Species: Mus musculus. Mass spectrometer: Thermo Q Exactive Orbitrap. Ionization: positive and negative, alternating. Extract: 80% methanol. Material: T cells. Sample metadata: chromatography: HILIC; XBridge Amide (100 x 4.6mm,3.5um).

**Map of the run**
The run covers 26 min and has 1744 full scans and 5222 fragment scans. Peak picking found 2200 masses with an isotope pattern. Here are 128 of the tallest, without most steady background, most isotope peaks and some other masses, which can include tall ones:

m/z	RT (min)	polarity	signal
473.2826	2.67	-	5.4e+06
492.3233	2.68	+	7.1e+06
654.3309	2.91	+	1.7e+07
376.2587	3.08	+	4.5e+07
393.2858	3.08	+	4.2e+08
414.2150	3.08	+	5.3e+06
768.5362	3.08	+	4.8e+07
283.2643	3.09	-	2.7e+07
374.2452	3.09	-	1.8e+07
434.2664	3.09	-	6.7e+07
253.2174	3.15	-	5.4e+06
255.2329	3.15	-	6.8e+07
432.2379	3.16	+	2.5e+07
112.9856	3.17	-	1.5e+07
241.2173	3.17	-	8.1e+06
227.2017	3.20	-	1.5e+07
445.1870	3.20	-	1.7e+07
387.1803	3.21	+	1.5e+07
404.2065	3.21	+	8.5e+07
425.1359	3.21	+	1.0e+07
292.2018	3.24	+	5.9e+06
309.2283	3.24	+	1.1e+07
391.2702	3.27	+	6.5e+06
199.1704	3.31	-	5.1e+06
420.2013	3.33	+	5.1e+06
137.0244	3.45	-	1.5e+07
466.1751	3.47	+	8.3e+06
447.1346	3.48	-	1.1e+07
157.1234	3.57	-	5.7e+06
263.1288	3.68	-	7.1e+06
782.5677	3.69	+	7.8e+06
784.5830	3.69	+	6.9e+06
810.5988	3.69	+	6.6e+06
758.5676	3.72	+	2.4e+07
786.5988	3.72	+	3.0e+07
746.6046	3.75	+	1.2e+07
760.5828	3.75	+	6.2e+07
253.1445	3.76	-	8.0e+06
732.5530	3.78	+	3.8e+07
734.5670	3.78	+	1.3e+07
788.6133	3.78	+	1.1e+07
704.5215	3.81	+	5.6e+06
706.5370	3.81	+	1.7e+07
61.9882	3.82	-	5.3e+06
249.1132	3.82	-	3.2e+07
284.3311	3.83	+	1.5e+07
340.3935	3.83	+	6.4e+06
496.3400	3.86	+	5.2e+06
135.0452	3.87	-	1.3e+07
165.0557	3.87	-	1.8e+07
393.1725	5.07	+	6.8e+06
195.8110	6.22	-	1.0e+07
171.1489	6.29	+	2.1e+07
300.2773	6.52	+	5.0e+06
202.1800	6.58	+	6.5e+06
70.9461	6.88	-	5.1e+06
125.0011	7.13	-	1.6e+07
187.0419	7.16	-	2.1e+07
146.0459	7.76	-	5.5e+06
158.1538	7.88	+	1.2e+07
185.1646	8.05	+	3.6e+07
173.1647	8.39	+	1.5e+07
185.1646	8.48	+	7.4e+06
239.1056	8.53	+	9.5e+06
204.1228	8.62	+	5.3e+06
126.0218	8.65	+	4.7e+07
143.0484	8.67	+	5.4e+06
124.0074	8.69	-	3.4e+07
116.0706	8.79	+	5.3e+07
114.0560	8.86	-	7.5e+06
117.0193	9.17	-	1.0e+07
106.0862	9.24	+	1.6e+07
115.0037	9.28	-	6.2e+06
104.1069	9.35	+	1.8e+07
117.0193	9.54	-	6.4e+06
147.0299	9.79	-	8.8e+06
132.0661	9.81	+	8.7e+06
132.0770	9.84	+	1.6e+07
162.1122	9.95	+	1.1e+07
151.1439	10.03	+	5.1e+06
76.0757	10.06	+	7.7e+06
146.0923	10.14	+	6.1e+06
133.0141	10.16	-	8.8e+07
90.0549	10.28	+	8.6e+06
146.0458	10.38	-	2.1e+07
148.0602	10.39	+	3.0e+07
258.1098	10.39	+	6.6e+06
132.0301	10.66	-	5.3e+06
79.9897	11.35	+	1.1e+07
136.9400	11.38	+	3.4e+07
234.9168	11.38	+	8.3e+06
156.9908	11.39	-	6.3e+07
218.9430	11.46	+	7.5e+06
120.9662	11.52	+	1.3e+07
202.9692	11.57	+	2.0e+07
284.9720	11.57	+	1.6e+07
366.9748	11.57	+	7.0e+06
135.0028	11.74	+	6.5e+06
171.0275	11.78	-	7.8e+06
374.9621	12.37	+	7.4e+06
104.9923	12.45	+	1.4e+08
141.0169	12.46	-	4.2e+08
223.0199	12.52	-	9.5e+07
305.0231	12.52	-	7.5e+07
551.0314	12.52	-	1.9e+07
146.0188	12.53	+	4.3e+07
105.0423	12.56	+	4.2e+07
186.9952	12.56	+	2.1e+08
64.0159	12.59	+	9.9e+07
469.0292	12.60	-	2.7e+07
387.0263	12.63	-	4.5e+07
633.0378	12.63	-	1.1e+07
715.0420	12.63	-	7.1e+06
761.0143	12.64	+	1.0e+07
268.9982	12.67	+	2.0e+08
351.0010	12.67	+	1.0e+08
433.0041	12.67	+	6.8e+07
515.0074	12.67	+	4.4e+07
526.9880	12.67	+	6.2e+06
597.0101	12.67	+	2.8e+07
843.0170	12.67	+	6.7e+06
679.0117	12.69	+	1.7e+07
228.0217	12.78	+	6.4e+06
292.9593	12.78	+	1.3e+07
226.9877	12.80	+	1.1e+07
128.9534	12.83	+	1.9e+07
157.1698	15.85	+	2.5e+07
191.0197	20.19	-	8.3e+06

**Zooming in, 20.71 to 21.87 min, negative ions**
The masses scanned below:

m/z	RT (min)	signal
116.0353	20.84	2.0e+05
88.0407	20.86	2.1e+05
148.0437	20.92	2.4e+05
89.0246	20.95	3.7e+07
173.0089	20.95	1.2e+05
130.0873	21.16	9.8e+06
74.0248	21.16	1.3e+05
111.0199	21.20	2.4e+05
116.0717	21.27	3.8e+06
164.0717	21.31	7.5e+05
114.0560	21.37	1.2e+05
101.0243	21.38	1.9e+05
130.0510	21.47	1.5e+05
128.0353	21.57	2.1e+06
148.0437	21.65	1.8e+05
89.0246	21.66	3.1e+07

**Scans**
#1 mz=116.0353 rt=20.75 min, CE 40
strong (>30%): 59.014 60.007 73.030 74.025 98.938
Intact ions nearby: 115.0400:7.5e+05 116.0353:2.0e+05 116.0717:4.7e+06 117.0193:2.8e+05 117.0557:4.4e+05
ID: Likely formula C4H7NO3 ([M-H]-, ion C4H6NO3-). Estimated probability 0.79. The spectrum may be mixed.
Assigned peaks: 59.014 C2H3O2- loss of C2H3NO; 73.030 C3H5O2- loss of HNCO; 74.025 C2H4NO2- loss of C2H2O

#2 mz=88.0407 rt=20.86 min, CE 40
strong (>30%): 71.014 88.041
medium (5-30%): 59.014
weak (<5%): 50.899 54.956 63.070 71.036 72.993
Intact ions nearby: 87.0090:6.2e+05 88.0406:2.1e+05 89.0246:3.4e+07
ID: Likely formula C3H7NO2 ([M-H]-, ion C3H6NO2-). Estimated probability 0.78.
Assigned peaks: 59.014 C2H3O2- loss of CH3N; 71.014 C3H3O2- loss of NH3; 88.041 C3H6NO2- (precursor)
Chance of each structure for C3H7NO2 [M-H]-: Alanine, CC(N)C(=O)O: 27%; beta-Alanine, NCCC(=O)O: 7%; not listed: 66%

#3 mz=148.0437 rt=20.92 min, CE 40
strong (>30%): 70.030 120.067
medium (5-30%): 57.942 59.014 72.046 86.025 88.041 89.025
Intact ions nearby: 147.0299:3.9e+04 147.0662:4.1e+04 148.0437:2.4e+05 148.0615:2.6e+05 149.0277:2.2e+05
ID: Likely Methionine, CSCCC(N)C(=O)O (C5H11NO2S, [M-H]-). Estimated probability 0.80. The spectrum may be mixed.
Assigned peaks: 59.014 C2H3O2- acetate or sugar cross-ring ion; 70.030 C3H4NO- loss of C2H6OS; 72.046 C3H6NO- loss of C2H4OS; 86.025 C3H4NO2- loss of C2H6S; 88.041 C3H6NO2- loss of C2H4S
Chance of each structure for C5H11NO2S [M-H]-: Methionine, CSCCC(N)C(=O)O: 80%; not listed: 20%

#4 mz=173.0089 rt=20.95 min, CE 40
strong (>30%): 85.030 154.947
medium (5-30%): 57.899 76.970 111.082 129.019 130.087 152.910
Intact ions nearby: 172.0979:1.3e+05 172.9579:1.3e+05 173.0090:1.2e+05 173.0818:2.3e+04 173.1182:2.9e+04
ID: Ion formula C6H5O6-; adduct and structure open. Some main peaks are unassigned, so the spectrum may be mixed. The spectrum may be mixed.

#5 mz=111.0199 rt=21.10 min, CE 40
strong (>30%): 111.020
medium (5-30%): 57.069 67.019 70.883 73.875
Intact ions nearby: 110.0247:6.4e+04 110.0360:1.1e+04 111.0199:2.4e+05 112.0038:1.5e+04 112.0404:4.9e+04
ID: Ion formula C4H3N2O2-; adduct and structure open.

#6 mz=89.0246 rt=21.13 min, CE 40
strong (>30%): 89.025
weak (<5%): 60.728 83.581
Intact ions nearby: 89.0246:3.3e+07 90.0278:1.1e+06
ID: Ion formula probably C3H5O3-. A better scan would help confirm this.

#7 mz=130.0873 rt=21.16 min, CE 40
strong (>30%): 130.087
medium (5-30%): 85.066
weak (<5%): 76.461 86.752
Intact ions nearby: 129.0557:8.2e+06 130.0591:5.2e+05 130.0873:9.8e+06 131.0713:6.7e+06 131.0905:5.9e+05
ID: Ion formula C6H12NO2-; adduct and structure open. A better scan would help confirm this. Estimated probability 0.96.
Assigned peaks: 85.066 C5H9O- loss of CH3NO; 130.087 C6H12NO2- (precursor)

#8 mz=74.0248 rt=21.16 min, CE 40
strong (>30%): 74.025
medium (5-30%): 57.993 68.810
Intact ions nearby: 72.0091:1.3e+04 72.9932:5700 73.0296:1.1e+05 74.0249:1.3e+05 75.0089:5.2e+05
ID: Ion formula C2H4NO2-; adduct and structure open. May be an in-source fragment. Estimated probability 0.98.
Assigned peaks: 57.993 CNO2- loss of CH4; 74.025 C2H4NO2- (precursor)

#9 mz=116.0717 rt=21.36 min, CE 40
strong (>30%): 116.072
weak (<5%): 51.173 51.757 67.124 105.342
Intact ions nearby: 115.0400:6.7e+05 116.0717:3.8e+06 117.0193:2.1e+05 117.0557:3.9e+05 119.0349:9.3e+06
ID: Ion formula C5H10NO2-; adduct and structure open. A better scan would help confirm this.

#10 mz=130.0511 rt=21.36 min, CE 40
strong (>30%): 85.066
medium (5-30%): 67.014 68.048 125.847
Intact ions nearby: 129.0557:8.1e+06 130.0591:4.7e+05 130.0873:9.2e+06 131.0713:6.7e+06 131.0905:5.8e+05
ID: Ion formula probably C5H8NO3-. A better scan would help confirm this. The spectrum may be mixed.

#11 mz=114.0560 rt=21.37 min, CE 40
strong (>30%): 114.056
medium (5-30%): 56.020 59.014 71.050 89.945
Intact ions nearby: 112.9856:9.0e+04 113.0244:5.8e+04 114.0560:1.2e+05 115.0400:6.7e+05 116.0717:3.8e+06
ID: Likely formula C5H9NO2 ([M-H]-, ion C5H8NO2-). Estimated probability 0.88.
Assigned peaks: 59.014 C2H3O2- loss of C3H5N; 71.050 C4H7O- loss of HNCO; 114.056 C5H8NO2- (precursor)

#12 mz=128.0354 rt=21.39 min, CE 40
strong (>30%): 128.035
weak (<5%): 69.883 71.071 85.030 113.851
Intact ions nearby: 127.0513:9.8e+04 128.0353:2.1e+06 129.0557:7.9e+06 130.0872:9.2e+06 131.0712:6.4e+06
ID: Ion formula probably C5H6NO3-.

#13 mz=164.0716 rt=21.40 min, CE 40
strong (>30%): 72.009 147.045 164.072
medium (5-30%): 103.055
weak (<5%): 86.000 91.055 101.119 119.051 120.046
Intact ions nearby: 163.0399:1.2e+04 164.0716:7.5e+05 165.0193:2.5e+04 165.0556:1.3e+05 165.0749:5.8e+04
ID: Likely Phenylalanine, NC(Cc1ccccc1)C(=O)O (C9H11NO2, [M-H]-). Estimated probability 0.74. Class: Carboxylic acids and derivatives.
Assigned peaks: 72.009 C2H2NO2- loss of C7H8; 103.055 C8H7- loss of CH3NO2; 120.046 C7H6NO- loss of C2H4O; 147.045 C9H7O2- loss of NH3; 164.072 C9H10NO2- (precursor)
Chance of each structure for C9H11NO2 [M-H]-: Phenylalanine, NC(Cc1ccccc1)C(=O)O: 74%; not listed: 26%

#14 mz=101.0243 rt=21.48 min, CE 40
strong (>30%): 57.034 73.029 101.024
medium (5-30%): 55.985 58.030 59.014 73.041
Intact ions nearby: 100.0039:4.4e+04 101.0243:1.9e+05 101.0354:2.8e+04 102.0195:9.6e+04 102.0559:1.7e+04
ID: Likely formula C4H6O3 ([M-H]-, ion C4H5O3-). Estimated probability 0.98.
Assigned peaks: 57.034 C3H5O- loss of CO2; 59.014 C2H3O2- loss of C2H2O; 73.029 C3H5O2- loss of CO; 101.024 C4H5O3- (precursor)
Chance of each structure for C4H6O3 [M-H]-: 2-Oxobutyric acid, CCC(=O)C(=O)O: 36%; Methylmalonic acid semialdehyde, CC(C=O)C(=O)O: 6%; Methyl pyruvate, COC(=O)C(C)=O: 5%; 3-hydroxybut-2-enoic acid, CC(O)=CC(=O)O: 4%; 1-hydroxybutane-2,3-dione, CC(=O)C(=O)CO (in silico): 3%; not listed: 46%

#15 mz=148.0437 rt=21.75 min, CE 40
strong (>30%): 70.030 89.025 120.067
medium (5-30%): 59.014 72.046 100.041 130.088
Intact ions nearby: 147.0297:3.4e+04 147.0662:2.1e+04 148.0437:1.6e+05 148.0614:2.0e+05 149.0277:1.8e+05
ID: Ion formula probably C5H10NO2S-. The spectrum may be mixed.

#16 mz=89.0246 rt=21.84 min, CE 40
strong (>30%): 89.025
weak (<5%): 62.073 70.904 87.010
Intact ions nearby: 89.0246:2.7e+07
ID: Ion formula C3H5O3-; adduct and structure open. A better scan would help confirm this.

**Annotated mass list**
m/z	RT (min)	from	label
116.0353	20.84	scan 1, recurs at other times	probably C4H7NO3 [M-H]- (the spectrum may be mixed) (perhaps background, or a peak's tail)
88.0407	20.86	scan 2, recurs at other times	probably C3H7NO2 [M-H]- (perhaps background, or a peak's tail)
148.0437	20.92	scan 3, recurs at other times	likely Methionine, C5H11NO2S [M-H]- (the spectrum may be mixed) (perhaps background, or a peak's tail)
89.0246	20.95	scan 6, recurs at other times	tentatively C3H5O3- (perhaps background, or a peak's tail)
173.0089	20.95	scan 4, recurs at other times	probably C6H5O6- (the spectrum may be mixed) (perhaps background, or a peak's tail)
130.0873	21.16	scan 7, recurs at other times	probably C6H12NO2- (perhaps background, or a peak's tail)
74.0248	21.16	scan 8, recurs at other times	probably C2H4NO2- (perhaps background, or a peak's tail)
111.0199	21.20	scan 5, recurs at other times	probably C4H3N2O2- (perhaps background, or a peak's tail)
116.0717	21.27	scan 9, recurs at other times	probably C5H10NO2- (perhaps background, or a peak's tail)
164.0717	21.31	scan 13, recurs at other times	likely Phenylalanine, C9H11NO2 [M-H]- (perhaps background, or a peak's tail)
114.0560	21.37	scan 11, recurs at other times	probably C5H9NO2 [M-H]- (perhaps background, or a peak's tail)
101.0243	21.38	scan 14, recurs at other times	probably C4H6O3 [M-H]- (perhaps background, or a peak's tail)
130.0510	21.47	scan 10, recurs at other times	tentatively C5H8NO3- (the spectrum may be mixed) (perhaps background, or a peak's tail)
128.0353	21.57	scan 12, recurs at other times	tentatively C5H6NO3- (perhaps background, or a peak's tail)
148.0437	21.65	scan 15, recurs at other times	tentatively C5H10NO2S- (the spectrum may be mixed) (perhaps background, or a peak's tail)
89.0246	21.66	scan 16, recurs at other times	probably C3H5O3- (perhaps background, or a peak's tail)